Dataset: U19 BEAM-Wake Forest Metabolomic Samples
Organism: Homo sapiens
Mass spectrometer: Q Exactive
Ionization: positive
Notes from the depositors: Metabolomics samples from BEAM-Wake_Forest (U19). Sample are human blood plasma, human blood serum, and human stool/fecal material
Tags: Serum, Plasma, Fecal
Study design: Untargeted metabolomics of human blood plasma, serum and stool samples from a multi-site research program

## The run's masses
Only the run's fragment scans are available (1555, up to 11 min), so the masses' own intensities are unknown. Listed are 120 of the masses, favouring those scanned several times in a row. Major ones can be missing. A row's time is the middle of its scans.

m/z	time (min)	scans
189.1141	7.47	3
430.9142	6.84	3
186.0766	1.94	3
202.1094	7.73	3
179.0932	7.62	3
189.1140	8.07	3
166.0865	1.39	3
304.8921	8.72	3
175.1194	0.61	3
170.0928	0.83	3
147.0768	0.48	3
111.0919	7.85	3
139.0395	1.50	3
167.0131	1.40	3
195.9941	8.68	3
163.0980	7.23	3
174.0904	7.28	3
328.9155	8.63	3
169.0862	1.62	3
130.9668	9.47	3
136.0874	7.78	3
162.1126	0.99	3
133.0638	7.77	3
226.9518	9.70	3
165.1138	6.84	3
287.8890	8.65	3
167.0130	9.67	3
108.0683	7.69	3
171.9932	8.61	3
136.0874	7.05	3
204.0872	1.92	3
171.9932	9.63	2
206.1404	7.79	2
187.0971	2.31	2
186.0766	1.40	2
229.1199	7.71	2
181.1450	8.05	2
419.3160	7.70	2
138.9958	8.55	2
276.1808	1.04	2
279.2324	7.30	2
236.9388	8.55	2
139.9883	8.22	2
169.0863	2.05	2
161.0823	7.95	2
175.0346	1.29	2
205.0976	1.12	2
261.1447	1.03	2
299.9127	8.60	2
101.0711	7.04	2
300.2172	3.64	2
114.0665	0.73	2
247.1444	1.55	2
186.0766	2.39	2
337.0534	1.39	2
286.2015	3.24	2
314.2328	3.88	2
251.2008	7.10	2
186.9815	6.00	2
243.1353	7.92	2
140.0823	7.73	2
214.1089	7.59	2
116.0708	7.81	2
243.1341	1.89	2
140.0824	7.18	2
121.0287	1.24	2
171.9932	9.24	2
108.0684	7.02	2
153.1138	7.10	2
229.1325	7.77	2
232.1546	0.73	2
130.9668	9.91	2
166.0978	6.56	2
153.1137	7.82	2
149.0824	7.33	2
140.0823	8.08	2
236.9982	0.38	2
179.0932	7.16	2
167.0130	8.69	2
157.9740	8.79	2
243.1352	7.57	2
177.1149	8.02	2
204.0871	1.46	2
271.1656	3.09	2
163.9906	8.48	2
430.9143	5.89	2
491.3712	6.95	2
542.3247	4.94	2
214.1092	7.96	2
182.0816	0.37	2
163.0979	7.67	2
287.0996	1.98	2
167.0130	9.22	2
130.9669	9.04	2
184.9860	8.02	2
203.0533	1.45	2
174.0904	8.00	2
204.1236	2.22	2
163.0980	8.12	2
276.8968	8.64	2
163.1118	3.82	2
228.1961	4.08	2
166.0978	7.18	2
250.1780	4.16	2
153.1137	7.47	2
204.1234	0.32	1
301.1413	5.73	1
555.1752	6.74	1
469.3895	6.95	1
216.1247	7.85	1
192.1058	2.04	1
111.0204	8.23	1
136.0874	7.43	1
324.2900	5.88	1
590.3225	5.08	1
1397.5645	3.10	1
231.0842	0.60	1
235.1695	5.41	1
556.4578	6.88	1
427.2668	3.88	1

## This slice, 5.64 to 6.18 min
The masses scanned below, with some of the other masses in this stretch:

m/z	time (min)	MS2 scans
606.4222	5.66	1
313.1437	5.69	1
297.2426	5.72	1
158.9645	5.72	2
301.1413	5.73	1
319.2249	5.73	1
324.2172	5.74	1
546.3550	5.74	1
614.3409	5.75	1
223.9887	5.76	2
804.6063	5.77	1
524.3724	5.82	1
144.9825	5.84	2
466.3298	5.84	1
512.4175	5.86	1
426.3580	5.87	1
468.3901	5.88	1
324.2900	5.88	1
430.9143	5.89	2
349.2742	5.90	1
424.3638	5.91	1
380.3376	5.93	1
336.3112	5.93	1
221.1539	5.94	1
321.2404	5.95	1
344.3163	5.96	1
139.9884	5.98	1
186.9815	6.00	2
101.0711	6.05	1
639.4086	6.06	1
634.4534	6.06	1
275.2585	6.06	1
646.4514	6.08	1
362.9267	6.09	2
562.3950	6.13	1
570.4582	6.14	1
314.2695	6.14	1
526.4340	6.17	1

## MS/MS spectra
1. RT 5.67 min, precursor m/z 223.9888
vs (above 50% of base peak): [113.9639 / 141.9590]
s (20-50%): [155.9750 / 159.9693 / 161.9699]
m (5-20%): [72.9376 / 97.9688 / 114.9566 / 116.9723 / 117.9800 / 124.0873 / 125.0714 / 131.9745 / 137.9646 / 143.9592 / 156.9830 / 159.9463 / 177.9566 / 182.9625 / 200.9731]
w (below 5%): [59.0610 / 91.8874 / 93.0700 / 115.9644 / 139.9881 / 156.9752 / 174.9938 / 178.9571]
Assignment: Reads as inorganic or metal-containing ion.

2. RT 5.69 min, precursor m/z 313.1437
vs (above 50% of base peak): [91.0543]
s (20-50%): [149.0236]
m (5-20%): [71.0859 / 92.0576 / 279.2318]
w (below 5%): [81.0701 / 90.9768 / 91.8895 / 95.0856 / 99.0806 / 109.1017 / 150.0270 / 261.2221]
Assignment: Benzyl butyl phthalate, CCCCOC(=O)c1ccccc1C(=O)OCc1ccccc1 or a close isomer (C19H20O4, [M+H]+). Likely class: Benzene and substituted derivatives.
Peak assignments:
m/z 71.0859 C5H11+
m/z 91.0543 C7H7+
m/z 95.0856 C7H11+
m/z 149.0236 C8H5O3+

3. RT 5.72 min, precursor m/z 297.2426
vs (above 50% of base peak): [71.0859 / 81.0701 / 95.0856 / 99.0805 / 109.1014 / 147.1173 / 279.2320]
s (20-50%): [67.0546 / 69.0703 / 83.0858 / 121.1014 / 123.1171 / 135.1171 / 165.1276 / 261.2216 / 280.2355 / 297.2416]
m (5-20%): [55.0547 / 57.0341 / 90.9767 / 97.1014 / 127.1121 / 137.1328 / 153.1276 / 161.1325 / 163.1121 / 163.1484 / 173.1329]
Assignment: Ion formula C18H33O3+; adduct and structure open.
Peak assignments:
m/z 55.0547 C4H7+
m/z 57.0341 C3H5O+
m/z 67.0546 C5H7+
m/z 69.0703 C5H9+
m/z 71.0859 C5H11+
m/z 81.0701 C6H9+
m/z 83.0858 C6H11+
m/z 95.0856 C7H11+
m/z 97.1014 C7H13+
m/z 99.0805 C6H11O+
m/z 109.1014 C8H13+
m/z 121.1014 C9H13+
m/z 123.1171 C9H15+
m/z 127.1121 C8H15O+
m/z 135.1171 C10H15+
m/z 137.1328 C10H17+
m/z 147.1173 C11H15+
m/z 153.1276 C10H17O+
m/z 161.1325 C12H17+
m/z 163.1121 C11H15O+
m/z 163.1484 C12H19+
m/z 165.1276 C11H17O+
m/z 261.2216 C18H29O+ (loss of 2 H2O)
m/z 279.2320 C18H31O2+ (loss of H2O)
m/z 297.2416 C18H33O3+ precursor

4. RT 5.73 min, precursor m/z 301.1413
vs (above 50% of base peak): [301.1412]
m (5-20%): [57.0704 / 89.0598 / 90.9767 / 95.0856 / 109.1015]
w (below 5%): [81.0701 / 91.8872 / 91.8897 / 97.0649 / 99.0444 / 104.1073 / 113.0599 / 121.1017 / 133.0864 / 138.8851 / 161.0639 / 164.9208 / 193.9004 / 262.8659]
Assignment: Best ion formula, uncertain: C16H22NaO4+. A better scan would help confirm this.
Peak assignments:
m/z 57.0704 C4H9+
m/z 81.0701 C6H9+
m/z 95.0856 C7H11+
m/z 97.0649 C6H9O+
m/z 99.0444 C5H7O2+
m/z 109.1015 C8H13+
m/z 113.0599 C6H9O2+
m/z 121.1017 C9H13+
m/z 301.1412 C16H22NaO4+ precursor

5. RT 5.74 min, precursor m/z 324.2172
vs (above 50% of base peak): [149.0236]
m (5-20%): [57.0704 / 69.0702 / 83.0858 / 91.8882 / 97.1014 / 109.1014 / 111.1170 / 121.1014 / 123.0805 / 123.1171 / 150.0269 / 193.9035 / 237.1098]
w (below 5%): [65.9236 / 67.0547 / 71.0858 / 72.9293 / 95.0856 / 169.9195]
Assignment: [M+NH4]+ of C18H26O4; probably Dipentyl phthalate, CCCCCOC(=O)c1ccccc1C(=O)OCCCCC or a near isomer.
Peak assignments:
m/z 57.0704 C4H9+
m/z 67.0547 C5H7+
m/z 69.0702 C5H9+
m/z 71.0858 C5H11+
m/z 83.0858 C6H11+
m/z 95.0856 C7H11+
m/z 97.1014 C7H13+
m/z 109.1014 C8H13+
m/z 111.1170 C8H15+
m/z 121.1014 C9H13+
m/z 123.0805 C8H11O+
m/z 123.1171 C9H15+
m/z 149.0236 C8H5O3+
Chance of each structure for C18H26O4 [M+NH4]+:
Dipentyl phthalate, CCCCCOC(=O)c1ccccc1C(=O)OCCCCC: 44%
dipentan-2-yl benzene-1,4-dicarboxylate, CCCC(C)OC(=O)c1ccc(C(=O)OC(C)CCC)cc1: 4%
not listed: 52%

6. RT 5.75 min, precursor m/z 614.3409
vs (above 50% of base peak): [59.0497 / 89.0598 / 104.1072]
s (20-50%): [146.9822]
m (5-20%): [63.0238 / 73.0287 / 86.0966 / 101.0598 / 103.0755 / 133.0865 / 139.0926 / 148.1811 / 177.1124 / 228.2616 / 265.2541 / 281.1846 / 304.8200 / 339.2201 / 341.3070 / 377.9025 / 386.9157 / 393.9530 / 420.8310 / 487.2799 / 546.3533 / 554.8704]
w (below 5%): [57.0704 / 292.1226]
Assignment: Small ions: 133.0865 C6H13O3+, 104.1072 C5H14NO+, 103.0755 C5H11O2+, 101.0598 C5H9O2+, 89.0598 C4H9O2+, 86.0966 C5H12N+, 73.0287 C3H5O2+, 59.0497 C3H7O+. Formula: undetermined. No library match.

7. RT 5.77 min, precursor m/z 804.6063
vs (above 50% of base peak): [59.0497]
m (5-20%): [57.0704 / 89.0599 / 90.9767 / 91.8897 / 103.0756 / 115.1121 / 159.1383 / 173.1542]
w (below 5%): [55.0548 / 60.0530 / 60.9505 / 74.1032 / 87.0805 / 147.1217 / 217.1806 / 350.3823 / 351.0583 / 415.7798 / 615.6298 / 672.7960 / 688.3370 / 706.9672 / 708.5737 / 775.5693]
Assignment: Best ion formula, uncertain: C40H86NO14+.
Peak assignments:
m/z 57.0704 C4H9+
m/z 59.0497 C3H7O+
m/z 87.0805 C5H11O+
m/z 89.0599 C4H9O2+
m/z 103.0756 C5H11O2+
m/z 115.1121 C7H15O+
m/z 159.1383 C9H19O2+
m/z 173.1542 C10H21O2+
m/z 217.1806 C12H25O3+

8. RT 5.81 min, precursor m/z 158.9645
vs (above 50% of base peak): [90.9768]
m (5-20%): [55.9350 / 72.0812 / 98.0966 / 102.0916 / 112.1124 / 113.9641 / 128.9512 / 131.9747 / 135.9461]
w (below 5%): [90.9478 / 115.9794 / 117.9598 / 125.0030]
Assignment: Reads as salt cluster ion.

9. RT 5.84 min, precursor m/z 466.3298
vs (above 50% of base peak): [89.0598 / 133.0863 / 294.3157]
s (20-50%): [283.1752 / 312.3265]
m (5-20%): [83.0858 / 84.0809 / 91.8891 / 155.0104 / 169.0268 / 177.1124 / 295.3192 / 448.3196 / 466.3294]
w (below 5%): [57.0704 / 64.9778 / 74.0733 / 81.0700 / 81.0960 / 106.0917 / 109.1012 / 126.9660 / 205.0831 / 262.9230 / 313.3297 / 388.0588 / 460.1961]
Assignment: Tentatively the lipid LPE O-18:1 (C23H48NO6P, [M+H]+).
Peak assignments:
m/z 83.0858 C6H11+
m/z 84.0809 C5H10N+
m/z 155.0104 C3H8O5P+
m/z 169.0268 C4H10O5P+
m/z 294.3157 C20H40N+
m/z 312.3265 C20H42NO+
m/z 448.3196 C23H47NO5P+ (loss of H2O)
m/z 466.3294 C23H49NO6P+ precursor

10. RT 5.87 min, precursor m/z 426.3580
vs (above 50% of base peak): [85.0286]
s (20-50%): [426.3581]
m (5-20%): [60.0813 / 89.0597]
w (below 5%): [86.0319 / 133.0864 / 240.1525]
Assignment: Level 3: CAR 18:1 | C25H47NO4 | [M+H]+.
Peak assignments:
m/z 60.0813 C3H10N+
m/z 85.0286 C4H5O2+
m/z 426.3581 C25H48NO4+ precursor

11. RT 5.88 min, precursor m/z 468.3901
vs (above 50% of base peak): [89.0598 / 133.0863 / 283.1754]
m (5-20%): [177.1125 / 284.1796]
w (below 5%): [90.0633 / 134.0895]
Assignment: Ion C24H54NO7+, likely [M+NH4]+ of C24H50O7; structure open.
Peak assignments:
m/z 283.1754 C12H27O7+
Chance of each structure for C24H50O7 [M+NH4]+:
Hexaethylene glycol monododecyl ether, CCCCCCCCCCCCOCCOCCOCCOCCOCCOCCO: 15%
CCCCCCCCCCC(C)OCCOCCOCCOCCOCCOCCO (in silico): 5%
CCCCCCCC(CCCC)OCCOCCOCCOCCOCCOCCO: 4%
not listed: 76%

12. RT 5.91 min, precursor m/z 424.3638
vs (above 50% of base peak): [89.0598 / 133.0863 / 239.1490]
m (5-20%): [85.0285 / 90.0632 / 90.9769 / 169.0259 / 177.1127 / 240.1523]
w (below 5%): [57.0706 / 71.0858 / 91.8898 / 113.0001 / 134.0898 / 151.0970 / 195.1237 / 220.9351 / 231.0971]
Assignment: [M+NH4]+ of C22H46O6; probably Laureth-5, CCCCCCCCCCCCOCCOCCOCCOCCOCCO or a near isomer.
Peak assignments:
m/z 85.0285 C4H5O2+
m/z 239.1490 C10H23O6+
Chance of each structure for C22H46O6 [M+NH4]+:
Laureth-5, CCCCCCCCCCCCOCCOCCOCCOCCOCCO: 48%
CCCCCCCCCCC(C)OCCOCCOCCOCCOCCO: 17%
CCCCCCCCCC(CC)OCCOCCOCCOCCOCCO: 9%
CCCCCCCC(CCCC)OCCOCCOCCOCCOCCO: 4%
not listed: 22%

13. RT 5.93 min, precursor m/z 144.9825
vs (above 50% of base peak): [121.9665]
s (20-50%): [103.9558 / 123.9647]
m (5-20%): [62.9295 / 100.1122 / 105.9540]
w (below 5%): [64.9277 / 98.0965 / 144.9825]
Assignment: Reads as inorganic or metal-containing ion.

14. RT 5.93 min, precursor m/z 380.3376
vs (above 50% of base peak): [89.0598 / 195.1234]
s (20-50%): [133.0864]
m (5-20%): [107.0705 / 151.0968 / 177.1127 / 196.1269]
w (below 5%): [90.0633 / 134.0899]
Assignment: Tentatively 3,6,9,12-Tetraoxatetracosan-1-ol, CCCCCCCCCCCCOCCOCCOCCOCCO or a related isomer (C20H42O5, [M+NH4]+). Likely class: Organooxygen compounds.
Peak assignments:
m/z 107.0705 C4H11O3+
m/z 151.0968 C6H15O4+
m/z 195.1234 C8H19O5+

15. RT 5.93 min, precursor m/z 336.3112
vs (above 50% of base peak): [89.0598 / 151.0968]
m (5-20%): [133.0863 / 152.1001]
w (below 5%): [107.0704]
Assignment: [M+NH4]+ of C18H38O4; probably Triethylene Glycol Monododecyl Ether, CCCCCCCCCCCCOCCOCCOCCO or a near isomer.
Peak assignments:
m/z 151.0968 C6H15O4+

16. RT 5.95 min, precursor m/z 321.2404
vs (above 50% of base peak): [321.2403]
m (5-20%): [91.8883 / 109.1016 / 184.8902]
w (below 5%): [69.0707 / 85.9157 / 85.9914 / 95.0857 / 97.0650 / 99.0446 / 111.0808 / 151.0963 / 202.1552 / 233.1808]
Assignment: Ion formula C18H34NaO3+; adduct and structure open. Another ion of the same compound would help confirm this.

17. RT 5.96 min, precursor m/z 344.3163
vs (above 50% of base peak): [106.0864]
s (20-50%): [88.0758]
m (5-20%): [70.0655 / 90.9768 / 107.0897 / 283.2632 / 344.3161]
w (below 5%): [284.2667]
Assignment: [M+H]+ of C20H41NO3; probably N,N-bis(2-hydroxyethyl)hexadecanamide, CCCCCCCCCCCCCCCC(=O)N(CCO)CCO or a near isomer.
Peak assignments:
m/z 70.0655 C4H8N+
m/z 88.0758 C4H10NO+
m/z 106.0864 C4H12NO2+
m/z 283.2632 C18H35O2+ (loss of C2H7NO)
m/z 344.3161 C20H42NO3+ precursor

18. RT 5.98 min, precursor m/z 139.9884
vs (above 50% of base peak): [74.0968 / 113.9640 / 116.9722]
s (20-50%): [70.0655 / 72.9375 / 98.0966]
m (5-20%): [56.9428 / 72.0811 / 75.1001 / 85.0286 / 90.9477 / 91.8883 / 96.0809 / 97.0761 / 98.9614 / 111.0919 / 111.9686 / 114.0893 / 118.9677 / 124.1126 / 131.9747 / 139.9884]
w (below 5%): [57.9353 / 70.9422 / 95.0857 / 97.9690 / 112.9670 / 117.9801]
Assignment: Reads as inorganic or metal-containing ion. A better scan would help confirm this.

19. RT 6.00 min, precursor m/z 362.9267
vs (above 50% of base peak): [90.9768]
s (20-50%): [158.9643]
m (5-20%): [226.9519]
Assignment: Reads as salt cluster ion.

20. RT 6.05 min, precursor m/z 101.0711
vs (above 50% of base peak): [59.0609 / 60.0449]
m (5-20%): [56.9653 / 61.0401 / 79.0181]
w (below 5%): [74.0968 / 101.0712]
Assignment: Best ion formula, uncertain: C4H9N2O+.
Peak assignments:
m/z 59.0609 C2H7N2+ (loss of C2H2O)
m/z 60.0449 C2H6NO+ (loss of C2H3N)
m/z 101.0712 C4H9N2O+ precursor

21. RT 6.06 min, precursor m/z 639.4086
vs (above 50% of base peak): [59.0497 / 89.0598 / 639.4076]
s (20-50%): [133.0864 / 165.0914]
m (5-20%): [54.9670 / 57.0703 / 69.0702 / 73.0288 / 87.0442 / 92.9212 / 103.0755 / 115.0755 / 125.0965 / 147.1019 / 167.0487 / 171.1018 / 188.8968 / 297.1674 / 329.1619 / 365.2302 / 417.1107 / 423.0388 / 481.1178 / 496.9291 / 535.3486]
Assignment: Best ion formula, uncertain: C33H60NaO10+.
Peak assignments:
m/z 57.0703 C4H9+
m/z 59.0497 C3H7O+
m/z 69.0702 C5H9+
m/z 73.0288 C3H5O2+
m/z 87.0442 C4H7O2+
m/z 89.0598 C4H9O2+
m/z 103.0755 C5H11O2+
m/z 115.0755 C6H11O2+
m/z 125.0965 C8H13O+
m/z 133.0864 C6H13O3+
m/z 147.1019 C7H15O3+
m/z 165.0914 C10H13O2+
m/z 167.0487 C12H7O+
m/z 171.1018 C9H15O3+
m/z 297.1674 C14H26NaO5+
m/z 365.2302 C19H34NaO5+
m/z 535.3486 C27H51O10+
m/z 639.4076 C33H60NaO10+ precursor

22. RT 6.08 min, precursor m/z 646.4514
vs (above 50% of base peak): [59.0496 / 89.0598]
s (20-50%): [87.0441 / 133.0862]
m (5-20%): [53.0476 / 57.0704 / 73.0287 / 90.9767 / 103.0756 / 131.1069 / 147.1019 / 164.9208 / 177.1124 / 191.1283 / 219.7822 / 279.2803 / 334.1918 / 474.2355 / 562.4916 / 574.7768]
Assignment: Small ions: 147.1019 C7H15O3+, 133.0862 C6H13O3+, 131.1069 C7H15O2+, 103.0756 C5H11O2+, 89.0598 C4H9O2+, 87.0441 C4H7O2+, 73.0287 C3H5O2+, 59.0496 C3H7O+, 57.0704 C4H9+. Candidate ion formulas, none certain: C34H64NO10+ 0.09. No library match.

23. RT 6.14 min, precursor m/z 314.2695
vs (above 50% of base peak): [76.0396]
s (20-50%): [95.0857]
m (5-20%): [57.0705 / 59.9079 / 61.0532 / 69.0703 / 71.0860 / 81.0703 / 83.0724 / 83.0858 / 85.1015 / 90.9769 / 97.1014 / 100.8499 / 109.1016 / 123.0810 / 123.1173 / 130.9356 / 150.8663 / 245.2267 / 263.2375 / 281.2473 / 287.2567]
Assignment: C18H35NO3, [M+H]+: N-palmitoylglycine or an isomer (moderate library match). CCCCCCCCCCCCCCCC(=O)NCC(=O)O Chain isomers are possible.
Peak assignments:
m/z 57.0705 C4H9+
m/z 69.0703 C5H9+
m/z 71.0860 C5H11+
m/z 76.0396 C2H6NO2+
m/z 81.0703 C6H9+
m/z 83.0858 C6H11+
m/z 85.1015 C6H13+
m/z 95.0857 C7H11+
m/z 97.1014 C7H13+
m/z 109.1016 C8H13+
m/z 123.1173 C9H15+

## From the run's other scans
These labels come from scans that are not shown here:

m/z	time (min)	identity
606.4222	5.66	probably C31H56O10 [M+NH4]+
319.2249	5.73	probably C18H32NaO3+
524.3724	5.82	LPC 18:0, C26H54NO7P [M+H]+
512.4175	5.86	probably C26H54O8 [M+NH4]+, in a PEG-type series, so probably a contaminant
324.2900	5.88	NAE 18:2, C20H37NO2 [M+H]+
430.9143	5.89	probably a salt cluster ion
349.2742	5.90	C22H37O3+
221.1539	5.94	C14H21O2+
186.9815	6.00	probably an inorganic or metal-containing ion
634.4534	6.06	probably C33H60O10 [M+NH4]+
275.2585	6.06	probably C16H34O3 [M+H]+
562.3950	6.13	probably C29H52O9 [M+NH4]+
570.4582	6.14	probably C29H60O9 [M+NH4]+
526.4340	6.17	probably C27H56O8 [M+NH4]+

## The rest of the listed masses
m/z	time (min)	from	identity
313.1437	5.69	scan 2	Benzyl butyl phthalate or an isomer, C19H20O4 [M+H]+, usually a lab contaminant
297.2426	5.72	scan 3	C18H33O3+
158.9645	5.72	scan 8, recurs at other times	probably a salt cluster ion (perhaps background, or a peak's tail)
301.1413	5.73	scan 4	tentatively C16H22NaO4+
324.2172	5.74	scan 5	likely Dipentyl phthalate or an isomer, C18H26O4 [M+NH4]+, usually a lab contaminant
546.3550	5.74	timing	probably [M+Na]+ of the molecule that gives 524.3724 (LPC 18:0)
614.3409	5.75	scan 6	unassigned
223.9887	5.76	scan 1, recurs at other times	probably an inorganic or metal-containing ion (perhaps background, or a peak's tail)
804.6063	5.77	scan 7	tentatively C40H86NO14+
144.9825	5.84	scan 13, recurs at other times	probably an inorganic or metal-containing ion (perhaps background, or a peak's tail)
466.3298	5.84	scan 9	tentatively LPE O-18:1, C23H48NO6P [M+H]+
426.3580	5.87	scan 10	CAR 18:1, C25H47NO4 [M+H]+
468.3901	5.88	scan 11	probably C24H50O7 [M+NH4]+, in a PEG-type series, so probably a contaminant
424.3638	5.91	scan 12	likely Laureth-5 or an isomer, C22H46O6 [M+NH4]+, usually a lab contaminant
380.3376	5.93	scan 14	tentatively 3,6,9,12-Tetraoxatetracosan-1-ol or an isomer, C20H42O5 [M+NH4]+, usually a lab contaminant
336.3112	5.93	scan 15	likely Triethylene Glycol Monododecyl Ether or an isomer, C18H38O4 [M+NH4]+, usually a lab contaminant
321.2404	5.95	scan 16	probably C18H34NaO3+
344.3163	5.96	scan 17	likely N,N-bis(2-hydroxyethyl)hexadecanamide or an isomer, C20H41NO3 [M+H]+, usually a lab contaminant
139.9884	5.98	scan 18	probably an inorganic or metal-containing ion
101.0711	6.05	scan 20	tentatively C4H9N2O+
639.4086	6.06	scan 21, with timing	probably [M+Na]+ of the molecule that gives 634.4534 (C33H60O10)
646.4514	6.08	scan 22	unassigned
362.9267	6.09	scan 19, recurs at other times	probably a salt cluster ion (perhaps background, or a peak's tail)
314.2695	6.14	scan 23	tentatively N-palmitoylglycine or an isomer, C18H35NO3 [M+H]+

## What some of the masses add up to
- At 5.82 min, 2 masses probably come from one molecule, LPC 18:0 (C26H54NO7P): 524.3724 [M+H]+ and 546.3550 [M+Na]+.
- At 6.06 min, 2 masses probably come from one molecule, C33H60O10: 634.4534 [M+NH4]+ and 639.4086 [M+Na]+.